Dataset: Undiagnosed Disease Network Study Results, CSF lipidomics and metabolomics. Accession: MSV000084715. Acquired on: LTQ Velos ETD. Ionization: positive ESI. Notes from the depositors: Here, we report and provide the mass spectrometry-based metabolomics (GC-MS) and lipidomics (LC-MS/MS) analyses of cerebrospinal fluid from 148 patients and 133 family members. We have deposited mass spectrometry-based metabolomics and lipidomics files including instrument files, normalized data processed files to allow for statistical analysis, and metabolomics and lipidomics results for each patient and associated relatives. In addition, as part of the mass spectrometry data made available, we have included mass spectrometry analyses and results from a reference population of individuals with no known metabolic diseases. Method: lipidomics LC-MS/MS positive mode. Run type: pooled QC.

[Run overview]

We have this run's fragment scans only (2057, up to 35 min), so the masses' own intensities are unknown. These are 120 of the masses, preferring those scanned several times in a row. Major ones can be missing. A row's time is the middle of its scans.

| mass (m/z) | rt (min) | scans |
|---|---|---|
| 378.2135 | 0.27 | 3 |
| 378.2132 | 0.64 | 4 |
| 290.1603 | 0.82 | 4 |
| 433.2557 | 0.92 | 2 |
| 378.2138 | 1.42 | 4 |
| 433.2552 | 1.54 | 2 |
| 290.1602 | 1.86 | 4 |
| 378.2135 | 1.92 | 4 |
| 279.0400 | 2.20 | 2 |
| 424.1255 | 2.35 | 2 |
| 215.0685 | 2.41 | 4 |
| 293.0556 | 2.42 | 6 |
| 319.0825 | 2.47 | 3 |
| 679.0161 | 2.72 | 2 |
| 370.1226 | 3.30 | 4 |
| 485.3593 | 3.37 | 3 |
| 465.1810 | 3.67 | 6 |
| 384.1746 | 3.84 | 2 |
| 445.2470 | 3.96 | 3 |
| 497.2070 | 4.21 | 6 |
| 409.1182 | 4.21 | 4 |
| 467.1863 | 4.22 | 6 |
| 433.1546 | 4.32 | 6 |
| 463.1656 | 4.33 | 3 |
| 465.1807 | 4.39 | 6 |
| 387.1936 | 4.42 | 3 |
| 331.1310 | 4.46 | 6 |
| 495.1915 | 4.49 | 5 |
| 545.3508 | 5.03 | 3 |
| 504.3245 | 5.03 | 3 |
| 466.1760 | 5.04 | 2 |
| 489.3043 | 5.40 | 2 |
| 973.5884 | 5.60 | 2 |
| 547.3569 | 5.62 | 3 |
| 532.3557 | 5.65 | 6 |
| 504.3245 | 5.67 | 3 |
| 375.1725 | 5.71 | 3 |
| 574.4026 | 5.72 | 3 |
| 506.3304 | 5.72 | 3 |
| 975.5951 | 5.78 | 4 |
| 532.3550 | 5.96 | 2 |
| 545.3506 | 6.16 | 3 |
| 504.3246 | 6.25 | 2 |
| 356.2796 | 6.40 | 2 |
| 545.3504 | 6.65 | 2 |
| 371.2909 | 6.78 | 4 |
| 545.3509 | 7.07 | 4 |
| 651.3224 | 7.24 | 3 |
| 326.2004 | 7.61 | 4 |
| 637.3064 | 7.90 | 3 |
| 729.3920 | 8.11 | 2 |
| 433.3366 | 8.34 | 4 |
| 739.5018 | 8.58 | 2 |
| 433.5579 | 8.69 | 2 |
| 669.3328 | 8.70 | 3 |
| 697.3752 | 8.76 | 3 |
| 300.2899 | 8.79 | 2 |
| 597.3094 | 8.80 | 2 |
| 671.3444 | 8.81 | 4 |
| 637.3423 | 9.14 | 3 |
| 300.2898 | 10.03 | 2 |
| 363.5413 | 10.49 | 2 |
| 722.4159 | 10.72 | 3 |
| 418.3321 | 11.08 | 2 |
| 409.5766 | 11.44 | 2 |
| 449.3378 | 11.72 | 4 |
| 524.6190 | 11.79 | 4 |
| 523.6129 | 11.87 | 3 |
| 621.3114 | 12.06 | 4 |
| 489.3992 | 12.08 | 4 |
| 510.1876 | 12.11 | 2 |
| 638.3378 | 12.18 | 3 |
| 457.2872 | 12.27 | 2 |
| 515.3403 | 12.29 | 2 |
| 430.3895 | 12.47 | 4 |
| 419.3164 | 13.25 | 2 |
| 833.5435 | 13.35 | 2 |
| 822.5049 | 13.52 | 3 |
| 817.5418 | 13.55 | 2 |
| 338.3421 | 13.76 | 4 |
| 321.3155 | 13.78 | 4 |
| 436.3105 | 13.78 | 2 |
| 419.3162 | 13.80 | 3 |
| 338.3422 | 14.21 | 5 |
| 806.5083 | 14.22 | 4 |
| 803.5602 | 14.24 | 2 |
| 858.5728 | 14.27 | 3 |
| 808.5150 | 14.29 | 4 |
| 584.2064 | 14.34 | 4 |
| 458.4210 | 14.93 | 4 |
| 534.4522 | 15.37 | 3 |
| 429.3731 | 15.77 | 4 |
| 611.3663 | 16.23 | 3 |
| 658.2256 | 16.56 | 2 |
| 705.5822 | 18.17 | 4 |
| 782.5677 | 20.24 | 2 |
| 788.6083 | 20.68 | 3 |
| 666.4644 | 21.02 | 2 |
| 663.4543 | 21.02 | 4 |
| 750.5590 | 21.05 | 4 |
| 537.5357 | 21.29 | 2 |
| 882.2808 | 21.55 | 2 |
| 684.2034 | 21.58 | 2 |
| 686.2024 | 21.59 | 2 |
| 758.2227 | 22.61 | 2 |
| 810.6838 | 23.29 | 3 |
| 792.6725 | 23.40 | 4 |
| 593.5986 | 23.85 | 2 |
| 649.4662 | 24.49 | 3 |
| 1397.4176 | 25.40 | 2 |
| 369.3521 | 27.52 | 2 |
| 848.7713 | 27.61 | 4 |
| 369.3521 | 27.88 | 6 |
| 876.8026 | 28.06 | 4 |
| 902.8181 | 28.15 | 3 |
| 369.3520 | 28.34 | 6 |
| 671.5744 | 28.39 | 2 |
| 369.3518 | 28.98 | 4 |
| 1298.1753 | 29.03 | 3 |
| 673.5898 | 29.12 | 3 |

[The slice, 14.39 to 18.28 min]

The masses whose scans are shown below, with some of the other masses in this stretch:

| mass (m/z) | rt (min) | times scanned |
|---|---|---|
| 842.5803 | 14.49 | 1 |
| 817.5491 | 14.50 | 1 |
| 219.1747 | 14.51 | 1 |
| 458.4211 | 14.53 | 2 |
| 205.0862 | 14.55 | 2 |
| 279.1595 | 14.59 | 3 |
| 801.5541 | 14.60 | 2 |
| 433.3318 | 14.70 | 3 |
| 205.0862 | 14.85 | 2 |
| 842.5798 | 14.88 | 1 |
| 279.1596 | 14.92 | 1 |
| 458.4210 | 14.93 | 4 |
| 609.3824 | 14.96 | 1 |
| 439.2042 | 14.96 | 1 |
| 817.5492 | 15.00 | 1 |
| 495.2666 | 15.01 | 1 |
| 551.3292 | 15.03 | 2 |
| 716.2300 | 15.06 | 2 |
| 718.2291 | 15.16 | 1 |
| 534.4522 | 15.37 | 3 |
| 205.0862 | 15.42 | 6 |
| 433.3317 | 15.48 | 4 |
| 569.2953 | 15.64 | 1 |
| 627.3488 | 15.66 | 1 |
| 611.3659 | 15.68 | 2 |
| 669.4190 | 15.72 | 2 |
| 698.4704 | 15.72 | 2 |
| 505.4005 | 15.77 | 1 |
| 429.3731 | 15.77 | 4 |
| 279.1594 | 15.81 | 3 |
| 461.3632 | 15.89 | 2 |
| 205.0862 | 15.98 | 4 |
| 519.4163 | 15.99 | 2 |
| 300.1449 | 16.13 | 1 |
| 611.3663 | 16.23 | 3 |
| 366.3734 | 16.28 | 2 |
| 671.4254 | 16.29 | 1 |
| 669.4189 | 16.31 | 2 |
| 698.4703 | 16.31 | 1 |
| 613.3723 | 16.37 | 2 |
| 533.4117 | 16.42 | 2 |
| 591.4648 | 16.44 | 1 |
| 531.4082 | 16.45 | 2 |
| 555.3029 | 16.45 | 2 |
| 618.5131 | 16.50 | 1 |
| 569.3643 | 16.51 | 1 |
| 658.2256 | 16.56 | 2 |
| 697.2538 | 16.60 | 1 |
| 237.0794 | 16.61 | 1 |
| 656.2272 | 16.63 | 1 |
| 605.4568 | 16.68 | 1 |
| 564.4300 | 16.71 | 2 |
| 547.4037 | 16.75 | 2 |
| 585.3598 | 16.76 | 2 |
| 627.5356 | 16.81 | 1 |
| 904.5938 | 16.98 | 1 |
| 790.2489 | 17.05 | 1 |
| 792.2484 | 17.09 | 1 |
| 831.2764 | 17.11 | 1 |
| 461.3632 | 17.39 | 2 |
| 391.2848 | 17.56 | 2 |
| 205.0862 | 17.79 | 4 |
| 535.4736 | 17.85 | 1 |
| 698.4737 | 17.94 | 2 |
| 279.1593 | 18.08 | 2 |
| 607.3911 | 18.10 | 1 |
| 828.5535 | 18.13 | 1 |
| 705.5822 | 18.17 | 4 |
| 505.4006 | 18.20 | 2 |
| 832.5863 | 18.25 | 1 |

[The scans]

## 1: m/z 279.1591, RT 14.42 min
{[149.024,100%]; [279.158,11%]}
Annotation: Likely formula C16H22O4 ([M+H]+, ion C16H23O4+). Confidence 0.93. Class: Benzene and substituted derivatives.
Peaks:
m/z 149.024 C8H5O3+
m/z 279.158 C16H23O4+ precursor
Chance of each structure for C16H22O4 [M+H]+:
Dibutyl phthalate, CCCCOC(=O)c1ccccc1C(=O)OCCCC (0.35)
Octyl hydrogen phthalate, CCCCCCCCOC(=O)c1ccccc1C(=O)O (0.06)
Diisobutyl phthalate, CC(C)COC(=O)c1ccccc1C(=O)OCC(C)C (0.05)
none of these (0.54)

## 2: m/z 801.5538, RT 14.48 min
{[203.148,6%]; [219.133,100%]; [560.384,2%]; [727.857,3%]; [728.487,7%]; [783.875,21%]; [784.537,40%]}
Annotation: Tentative composition C48H73N4O6+. This ion alone may not settle the call.

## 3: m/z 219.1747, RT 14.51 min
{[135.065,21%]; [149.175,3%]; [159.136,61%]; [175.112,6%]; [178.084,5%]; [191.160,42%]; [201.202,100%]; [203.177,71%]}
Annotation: Tentative composition C15H23O+.

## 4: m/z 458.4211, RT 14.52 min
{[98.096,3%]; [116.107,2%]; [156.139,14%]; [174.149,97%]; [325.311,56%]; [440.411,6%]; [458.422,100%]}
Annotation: Likely formula C27H55NO4 ([M+H]+, ion C27H56NO4+). Confidence 0.94. Class: Fatty Acyls.
Peaks:
m/z 156.139 C9H18NO+
m/z 174.149 C9H20NO2+
m/z 325.311 C21H41O2+
m/z 440.411 C27H54NO3+
m/z 458.422 C27H56NO4+ precursor
Chance of each structure for C27H55NO4 [M+H]+:
CCCCCCCCCCCCCCCCCC(=O)OC(C)CN(CC(C)O)CC(C)O (in silico) (0.10)
none of these (0.90)

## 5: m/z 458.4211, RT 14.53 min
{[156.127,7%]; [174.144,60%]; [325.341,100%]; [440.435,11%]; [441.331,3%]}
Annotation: Ion formula C27H56NO4+; adduct and structure open. This scan alone may not settle the call.

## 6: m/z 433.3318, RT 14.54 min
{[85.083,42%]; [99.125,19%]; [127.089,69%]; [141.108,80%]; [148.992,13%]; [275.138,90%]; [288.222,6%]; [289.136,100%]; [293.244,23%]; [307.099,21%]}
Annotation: Tentative composition C27H45O4+. This scan alone may not settle the call. Some main peaks are unassigned, so the spectrum may be mixed.

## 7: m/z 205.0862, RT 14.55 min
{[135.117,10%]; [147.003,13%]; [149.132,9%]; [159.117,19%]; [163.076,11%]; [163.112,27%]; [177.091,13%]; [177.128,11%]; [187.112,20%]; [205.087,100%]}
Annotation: Tentative composition C12H13O3+. This scan alone may not settle the call.

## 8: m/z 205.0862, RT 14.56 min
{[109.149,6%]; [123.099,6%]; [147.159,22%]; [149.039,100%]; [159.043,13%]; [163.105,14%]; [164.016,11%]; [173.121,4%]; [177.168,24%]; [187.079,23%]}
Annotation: Tentative composition C12H13O3+.

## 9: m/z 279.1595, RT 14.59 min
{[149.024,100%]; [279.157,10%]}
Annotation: [M+H]+ of C16H22O4; a weak lead is Dibutyl phthalate, CCCCOC(=O)c1ccccc1C(=O)OCCCC or something close to it. Confidence 0.52. Class: Benzene and substituted derivatives.
Peaks:
m/z 149.024 C8H5O3+
m/z 279.157 C16H23O4+ precursor

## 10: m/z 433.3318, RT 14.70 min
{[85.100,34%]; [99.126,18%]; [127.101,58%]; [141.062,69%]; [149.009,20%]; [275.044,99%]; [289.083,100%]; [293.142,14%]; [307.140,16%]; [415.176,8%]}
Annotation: Tentative composition C27H45O4+. This scan alone may not settle the call. Some main peaks are unassigned, so the spectrum may be mixed.

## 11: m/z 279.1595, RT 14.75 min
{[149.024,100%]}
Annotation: Likely formula C16H22O4 ([M+H]+, ion C16H23O4+). Confidence 0.78. Class: Benzene and substituted derivatives.
Peaks:
m/z 149.024 C8H5O3+
Chance of each structure for C16H22O4 [M+H]+:
Dibutyl phthalate, CCCCOC(=O)c1ccccc1C(=O)OCCCC (0.30)
Diisobutyl phthalate, CC(C)COC(=O)c1ccccc1C(=O)OCC(C)C (0.05)
Octyl hydrogen phthalate, CCCCCCCCOC(=O)c1ccccc1C(=O)O (0.05)
none of these (0.60)

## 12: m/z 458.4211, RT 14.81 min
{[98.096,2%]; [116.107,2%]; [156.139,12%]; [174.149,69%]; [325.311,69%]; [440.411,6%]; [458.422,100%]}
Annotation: Likely formula C27H55NO4 ([M+H]+, ion C27H56NO4+). Confidence 0.94. Class: Fatty Acyls.
Peaks:
m/z 156.139 C9H18NO+
m/z 174.149 C9H20NO2+
m/z 325.311 C21H41O2+
m/z 440.411 C27H54NO3+
m/z 458.422 C27H56NO4+ precursor
Chance of each structure for C27H55NO4 [M+H]+:
CCCCCCCCCCCCCCCCCC(=O)OC(C)CN(CC(C)O)CC(C)O (in silico) (0.10)
none of these (0.90)

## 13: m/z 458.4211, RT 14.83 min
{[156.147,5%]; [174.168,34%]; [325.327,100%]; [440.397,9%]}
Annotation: Tentative composition C27H56NO4+. This scan alone may not settle the call.

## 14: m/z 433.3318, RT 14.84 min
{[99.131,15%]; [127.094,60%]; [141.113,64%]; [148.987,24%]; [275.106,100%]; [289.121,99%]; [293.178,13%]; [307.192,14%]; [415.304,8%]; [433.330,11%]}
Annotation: Tentative composition C27H45O4+. This scan alone may not settle the call. Some main peaks are unassigned, so the spectrum may be mixed.

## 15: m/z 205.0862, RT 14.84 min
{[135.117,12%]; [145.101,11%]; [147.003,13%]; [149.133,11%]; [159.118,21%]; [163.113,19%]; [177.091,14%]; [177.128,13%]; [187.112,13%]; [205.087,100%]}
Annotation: Tentative composition C12H13O3+. This scan alone may not settle the call.

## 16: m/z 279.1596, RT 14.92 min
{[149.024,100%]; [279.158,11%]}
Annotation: Likely formula C16H22O4 ([M+H]+, ion C16H23O4+). Confidence 0.96. Class: Benzene and substituted derivatives.
Peaks:
m/z 149.024 C8H5O3+
m/z 279.158 C16H23O4+ precursor
Chance of each structure for C16H22O4 [M+H]+:
Dibutyl phthalate, CCCCOC(=O)c1ccccc1C(=O)OCCCC (0.38)
Diisobutyl phthalate, CC(C)COC(=O)c1ccccc1C(=O)OCC(C)C (0.06)
Octyl hydrogen phthalate, CCCCCCCCOC(=O)c1ccccc1C(=O)O (0.05)
none of these (0.51)

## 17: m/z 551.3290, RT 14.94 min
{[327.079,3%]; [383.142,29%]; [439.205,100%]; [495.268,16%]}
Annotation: [M+H]+ of C34H47O4P; best candidate, uncertain: bis(2,4-ditert-butylphenyl) phenyl phosphate, CC(C)(C)c1ccc(OP(=O)(Oc2ccccc2)Oc2ccc(C(C)(C)C)cc2C(C)(C)C)c(C(C)(C)C)c1. Confidence 0.55. Class: Organic phosphoric acids and derivatives.
Peaks:
m/z 383.142 C22H24O4P+
m/z 439.205 C26H32O4P+
m/z 495.268 C30H40O4P+
Chance of each structure for C34H47O4P [M+H]+:
bis(2,4-ditert-butylphenyl) phenyl phosphate, CC(C)(C)c1ccc(OP(=O)(Oc2ccccc2)Oc2ccc(C(C)(C)C)cc2C(C)(C)C)c(C(C)(C)C)c1 (0.55)
none of these (0.45)

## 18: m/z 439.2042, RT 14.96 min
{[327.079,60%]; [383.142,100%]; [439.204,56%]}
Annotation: Likely formula C26H31O4P ([M+H]+, ion C26H32O4P+). Confidence 0.78.
Peaks:
m/z 327.079 C18H16O4P+
m/z 383.142 C22H24O4P+
m/z 439.204 C26H32O4P+ precursor

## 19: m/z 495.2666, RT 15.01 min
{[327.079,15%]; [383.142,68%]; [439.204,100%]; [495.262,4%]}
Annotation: [M+H]+ of C30H39O4P; best candidate, uncertain: tris(4-tert-butylphenyl) phosphate, CC(C)(C)c1ccc(OP(=O)(Oc2ccc(C(C)(C)C)cc2)Oc2ccc(C(C)(C)C)cc2)cc1. Confidence 0.53. Class: Organic phosphoric acids and derivatives.
Peaks:
m/z 327.079 C18H16O4P+
m/z 383.142 C22H24O4P+
m/z 439.204 C26H32O4P+
m/z 495.262 C30H40O4P+ precursor
Chance of each structure for C30H39O4P [M+H]+:
tris(4-tert-butylphenyl) phosphate, CC(C)(C)c1ccc(OP(=O)(Oc2ccc(C(C)(C)C)cc2)Oc2ccc(C(C)(C)C)cc2)cc1 (0.53)
Tris(tert-butylphenyl) phosphate, CC(C)(C)c1ccccc1OP(=O)(Oc1ccccc1C(C)(C)C)Oc1ccccc1C(C)(C)C (0.09)
tris[4-(2-methylpropyl)phenyl] phosphate, CC(C)Cc1ccc(OP(=O)(Oc2ccc(CC(C)C)cc2)Oc2ccc(CC(C)C)cc2)cc1 (0.06)
none of these (0.32)

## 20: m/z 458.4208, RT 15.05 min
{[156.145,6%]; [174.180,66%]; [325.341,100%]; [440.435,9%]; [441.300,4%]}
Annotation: Tentative composition C27H56NO4+. This scan alone may not settle the call.

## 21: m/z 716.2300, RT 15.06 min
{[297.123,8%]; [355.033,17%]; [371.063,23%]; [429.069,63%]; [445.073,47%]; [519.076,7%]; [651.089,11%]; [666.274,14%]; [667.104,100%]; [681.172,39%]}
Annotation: Likely siloxane background ion. This scan alone may not settle the call. Confidence 0.93.

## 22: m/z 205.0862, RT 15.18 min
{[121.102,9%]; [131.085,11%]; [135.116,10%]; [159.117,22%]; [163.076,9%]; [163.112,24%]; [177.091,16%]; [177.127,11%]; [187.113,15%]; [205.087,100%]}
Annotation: Tentative composition C12H13O3+. This scan alone may not settle the call.

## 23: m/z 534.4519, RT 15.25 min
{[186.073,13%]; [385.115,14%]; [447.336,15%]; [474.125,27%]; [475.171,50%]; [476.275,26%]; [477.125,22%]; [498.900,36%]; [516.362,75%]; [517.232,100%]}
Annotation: Tentative composition C33H60NO4+. This scan alone may not settle the call. Some main peaks are unassigned, so the spectrum may be mixed.

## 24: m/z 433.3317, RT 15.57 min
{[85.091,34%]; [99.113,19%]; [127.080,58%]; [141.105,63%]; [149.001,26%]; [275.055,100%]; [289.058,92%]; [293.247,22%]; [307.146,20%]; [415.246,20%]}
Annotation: Tentative composition C27H45O4+. Some main peaks are unassigned, so the spectrum may be mixed.

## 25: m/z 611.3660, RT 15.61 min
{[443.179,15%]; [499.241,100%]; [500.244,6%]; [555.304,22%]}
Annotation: Tentative composition C40H52O3P+. Confidence 0.66. Class: Benzene and substituted derivatives.
Peaks:
m/z 443.179 C28H28O3P+
m/z 499.241 C32H36O3P+
m/z 555.304 C36H44O3P+
Chance of each structure for C40H51O3P [M+H]+:
CC(C)(C)c1ccc(OP(Oc2ccc(-c3ccccc3)cc2)Oc2ccc(C(C)(C)C)cc2C(C)(C)C)c(C(C)(C)C)c1 (in silico) (0.10)
none of these (0.90)

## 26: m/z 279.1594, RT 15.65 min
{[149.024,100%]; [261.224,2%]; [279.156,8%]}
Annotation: Likely formula C16H22O4 ([M+H]+, ion C16H23O4+). Confidence 0.87. Class: Benzene and substituted derivatives.
Peaks:
m/z 149.024 C8H5O3+
Chance of each structure for C16H22O4 [M+H]+:
Dibutyl phthalate, CCCCOC(=O)c1ccccc1C(=O)OCCCC (0.18)
Diisobutyl phthalate, CC(C)COC(=O)c1ccccc1C(=O)OCC(C)C (0.09)
Octyl hydrogen phthalate, CCCCCCCCOC(=O)c1ccccc1C(=O)O (0.08)
2-Methyl butyl propyl phthalate, CCCOC(=O)c1ccccc1C(=O)OCC(C)CC (0.03)
none of these (0.62)

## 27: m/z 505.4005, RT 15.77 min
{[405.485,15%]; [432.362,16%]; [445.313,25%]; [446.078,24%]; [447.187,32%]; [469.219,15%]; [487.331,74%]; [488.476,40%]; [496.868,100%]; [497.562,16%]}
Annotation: Tentative composition C30H53N2O4+. This scan alone may not settle the call. Some main peaks are unassigned, so the spectrum may be mixed.

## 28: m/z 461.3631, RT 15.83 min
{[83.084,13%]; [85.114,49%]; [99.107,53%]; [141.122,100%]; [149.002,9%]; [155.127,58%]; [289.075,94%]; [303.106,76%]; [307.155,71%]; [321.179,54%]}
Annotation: Ion formula C29H49O4+; adduct and structure open. This scan alone may not settle the call. Some main peaks are unassigned, so the spectrum may be mixed.

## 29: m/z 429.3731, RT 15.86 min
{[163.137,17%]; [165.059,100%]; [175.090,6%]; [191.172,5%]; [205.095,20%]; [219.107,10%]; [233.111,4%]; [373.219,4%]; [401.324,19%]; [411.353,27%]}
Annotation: Ion formula C29H49O2+; adduct and structure open. This scan alone may not settle the call. Some main peaks are unassigned, so the spectrum may be mixed.

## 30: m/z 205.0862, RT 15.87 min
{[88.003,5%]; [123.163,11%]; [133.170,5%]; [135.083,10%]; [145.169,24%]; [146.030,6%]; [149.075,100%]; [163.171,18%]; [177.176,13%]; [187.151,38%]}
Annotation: Tentative composition C12H13O3+. This scan alone may not settle the call. Some main peaks are unassigned, so the spectrum may be mixed.

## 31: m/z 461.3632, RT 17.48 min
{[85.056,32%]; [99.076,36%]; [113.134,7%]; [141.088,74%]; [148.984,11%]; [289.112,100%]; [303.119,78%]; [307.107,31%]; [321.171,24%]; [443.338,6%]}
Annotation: Ion formula C29H49O4+; adduct and structure open. This scan alone may not settle the call. Some main peaks are unassigned, so the spectrum may be mixed.

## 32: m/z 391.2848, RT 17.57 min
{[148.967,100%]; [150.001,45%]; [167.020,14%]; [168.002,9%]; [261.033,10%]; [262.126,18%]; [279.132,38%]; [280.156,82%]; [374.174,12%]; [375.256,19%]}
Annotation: Tentative composition C24H39O4+. This scan alone may not settle the call. Some main peaks are unassigned, so the spectrum may be mixed.

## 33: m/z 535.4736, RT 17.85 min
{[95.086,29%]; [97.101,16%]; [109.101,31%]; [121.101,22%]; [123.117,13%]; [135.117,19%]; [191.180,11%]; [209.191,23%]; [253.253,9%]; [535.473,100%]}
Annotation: Tentative composition C34H63O4+.
Peaks:
m/z 95.086 C7H11+
m/z 97.101 C7H13+
m/z 109.101 C8H13+
m/z 121.101 C9H13+
m/z 123.117 C9H15+
m/z 135.117 C10H15+
m/z 191.180 C14H23+
m/z 209.191 C14H25O+
m/z 253.253 C17H33O+
m/z 535.473 C34H63O4+ precursor

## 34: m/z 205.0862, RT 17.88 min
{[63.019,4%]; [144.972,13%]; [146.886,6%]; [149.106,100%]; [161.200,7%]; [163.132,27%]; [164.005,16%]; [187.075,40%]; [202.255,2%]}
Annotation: Tentative composition C12H13O3+. This scan alone may not settle the call. Some main peaks are unassigned, so the spectrum may be mixed.

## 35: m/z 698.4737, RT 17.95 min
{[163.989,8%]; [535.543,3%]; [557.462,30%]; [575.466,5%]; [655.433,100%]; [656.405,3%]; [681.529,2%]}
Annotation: Likely formula C36H70NO8P ([M+Na]+, ion C36H70NNaO8P+). Confidence 0.80. Class: Glycerophospholipids.
Peaks:
m/z 575.466 C34H64NaO5+
m/z 655.433 C34H65NaO8P+

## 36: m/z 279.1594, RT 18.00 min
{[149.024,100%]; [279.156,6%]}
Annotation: Likely formula C16H22O4 ([M+H]+, ion C16H23O4+). Confidence 0.84. Class: Benzene and substituted derivatives.
Peaks:
m/z 149.024 C8H5O3+

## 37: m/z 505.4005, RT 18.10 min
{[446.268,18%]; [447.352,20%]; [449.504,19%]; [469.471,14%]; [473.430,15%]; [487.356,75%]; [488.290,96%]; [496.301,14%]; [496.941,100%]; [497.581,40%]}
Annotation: Tentative composition C30H53N2O4+. This scan alone may not settle the call. Some main peaks are unassigned, so the spectrum may be mixed.

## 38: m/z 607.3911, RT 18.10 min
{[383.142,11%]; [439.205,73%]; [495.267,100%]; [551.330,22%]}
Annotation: Likely formula C38H55O4P ([M+H]+, ion C38H56O4P+). Confidence 0.88. Class: Organic phosphoric acids and derivatives.
Peaks:
m/z 383.142 C22H24O4P+
m/z 439.205 C26H32O4P+
m/z 495.267 C30H40O4P+
m/z 551.330 C34H48O4P+
Chance of each structure for C38H55O4P [M+H]+:
CC(C)(C)c1ccc(OP(=O)(Oc2ccc(C(C)(C)C)cc2C(C)(C)C)Oc2ccc(C(C)(C)C)cc2C(C)(C)C)cc1 (in silico) (0.16)
(2-tert-butylphenyl) bis(2,4-ditert-butylphenyl) phosphate, CC(C)(C)c1ccc(OP(=O)(Oc2ccccc2C(C)(C)C)Oc2ccc(C(C)(C)C)cc2C(C)(C)C)c(C(C)(C)C)c1 (0.04)
none of these (0.80)

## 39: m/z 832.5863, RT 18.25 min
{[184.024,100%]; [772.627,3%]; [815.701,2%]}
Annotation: A weak lead: PC 40:7, C48H82NO8P, [M+H]+. This scan alone may not settle the call. Confidence 0.67.
Peaks:
m/z 184.024 C7H6NO5+

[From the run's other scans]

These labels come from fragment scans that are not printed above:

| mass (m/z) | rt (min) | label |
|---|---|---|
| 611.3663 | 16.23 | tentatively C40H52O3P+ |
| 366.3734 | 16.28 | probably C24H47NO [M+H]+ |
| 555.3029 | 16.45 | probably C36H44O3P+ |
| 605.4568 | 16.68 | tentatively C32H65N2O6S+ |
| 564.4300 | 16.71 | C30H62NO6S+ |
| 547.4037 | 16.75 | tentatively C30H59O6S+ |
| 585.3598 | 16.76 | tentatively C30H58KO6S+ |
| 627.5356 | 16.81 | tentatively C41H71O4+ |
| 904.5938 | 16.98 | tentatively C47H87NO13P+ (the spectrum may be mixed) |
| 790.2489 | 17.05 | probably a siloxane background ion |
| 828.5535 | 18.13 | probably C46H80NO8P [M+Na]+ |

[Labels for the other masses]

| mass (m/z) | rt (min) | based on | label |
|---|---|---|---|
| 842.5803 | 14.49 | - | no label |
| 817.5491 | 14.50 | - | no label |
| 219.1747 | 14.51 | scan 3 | tentatively C15H23O+ |
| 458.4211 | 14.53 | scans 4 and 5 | probably C27H55NO4 [M+H]+ |
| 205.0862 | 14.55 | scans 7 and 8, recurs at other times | tentatively C12H13O3+ (perhaps background, or a peak's tail) |
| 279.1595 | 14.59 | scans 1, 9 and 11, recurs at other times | tentatively Dibutyl phthalate or an isomer, C16H22O4 [M+H]+, usually a lab contaminant (perhaps background, or a peak's tail) |
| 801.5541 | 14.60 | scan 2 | tentatively C48H73N4O6+ |
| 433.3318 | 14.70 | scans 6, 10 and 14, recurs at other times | tentatively C27H45O4+ (the spectrum may be mixed) (perhaps background, or a peak's tail) |
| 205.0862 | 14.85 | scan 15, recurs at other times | tentatively C12H13O3+ (perhaps background, or a peak's tail) |
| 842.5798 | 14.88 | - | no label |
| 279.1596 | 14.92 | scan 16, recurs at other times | probably C16H22O4 [M+H]+ (perhaps background, or a peak's tail) |
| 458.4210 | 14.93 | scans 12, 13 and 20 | probably C27H55NO4 [M+H]+ |
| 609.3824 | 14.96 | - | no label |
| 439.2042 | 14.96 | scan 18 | probably C26H31O4P [M+H]+ |
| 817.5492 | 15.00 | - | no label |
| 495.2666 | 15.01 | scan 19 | tentatively tris(4-tert-butylphenyl) phosphate, C30H39O4P [M+H]+, usually a lab contaminant |
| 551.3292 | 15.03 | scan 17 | tentatively bis(2,4-ditert-butylphenyl) phenyl phosphate, C34H47O4P [M+H]+, usually a lab contaminant |
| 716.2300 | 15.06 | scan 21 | probably a siloxane background ion |
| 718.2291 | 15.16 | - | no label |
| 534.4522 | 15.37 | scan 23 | tentatively C33H60NO4+ (the spectrum may be mixed) |
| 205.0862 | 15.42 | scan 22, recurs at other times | tentatively C12H13O3+ (perhaps background, or a peak's tail) |
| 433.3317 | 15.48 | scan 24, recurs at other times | tentatively C27H45O4+ (the spectrum may be mixed) (perhaps background, or a peak's tail) |
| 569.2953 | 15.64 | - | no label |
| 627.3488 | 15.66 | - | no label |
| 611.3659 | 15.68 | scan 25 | tentatively C40H52O3P+ |
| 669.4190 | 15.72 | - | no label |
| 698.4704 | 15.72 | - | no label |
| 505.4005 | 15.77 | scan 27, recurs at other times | tentatively C30H53N2O4+ (the spectrum may be mixed) (perhaps background, or a peak's tail) |
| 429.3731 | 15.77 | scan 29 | probably C29H49O2+ (the spectrum may be mixed) |
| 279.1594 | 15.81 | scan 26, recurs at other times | probably C16H22O4 [M+H]+ (perhaps background, or a peak's tail) |
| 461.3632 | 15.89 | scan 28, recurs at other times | probably C29H49O4+ (the spectrum may be mixed) (perhaps background, or a peak's tail) |
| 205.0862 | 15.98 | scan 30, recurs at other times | tentatively C12H13O3+ (the spectrum may be mixed) (perhaps background, or a peak's tail) |
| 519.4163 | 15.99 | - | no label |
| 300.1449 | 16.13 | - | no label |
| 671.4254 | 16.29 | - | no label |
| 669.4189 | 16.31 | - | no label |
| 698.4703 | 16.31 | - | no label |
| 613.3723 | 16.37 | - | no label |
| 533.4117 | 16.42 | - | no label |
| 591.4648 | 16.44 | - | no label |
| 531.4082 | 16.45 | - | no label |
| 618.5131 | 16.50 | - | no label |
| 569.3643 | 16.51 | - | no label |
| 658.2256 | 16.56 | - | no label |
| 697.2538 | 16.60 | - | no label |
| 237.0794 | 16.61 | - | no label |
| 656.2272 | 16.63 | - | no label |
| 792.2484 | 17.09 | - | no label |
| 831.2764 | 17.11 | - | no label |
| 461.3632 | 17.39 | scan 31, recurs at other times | probably C29H49O4+ (the spectrum may be mixed) (perhaps background, or a peak's tail) |
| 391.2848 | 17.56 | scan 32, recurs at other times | tentatively C24H39O4+ (the spectrum may be mixed) (perhaps background, or a peak's tail) |
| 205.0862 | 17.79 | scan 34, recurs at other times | tentatively C12H13O3+ (the spectrum may be mixed) (perhaps background, or a peak's tail) |
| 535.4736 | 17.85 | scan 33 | tentatively C34H63O4+ |
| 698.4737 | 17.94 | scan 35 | probably C36H70NO8P [M+Na]+ |
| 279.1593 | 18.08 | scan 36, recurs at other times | probably C16H22O4 [M+H]+ (perhaps background, or a peak's tail) |
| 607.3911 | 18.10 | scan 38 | probably C38H55O4P [M+H]+ |
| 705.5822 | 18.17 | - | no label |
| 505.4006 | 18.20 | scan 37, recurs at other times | tentatively C30H53N2O4+ (the spectrum may be mixed) (perhaps background, or a peak's tail) |
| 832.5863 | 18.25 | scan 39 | tentatively PC 40:7, C48H82NO8P [M+H]+ |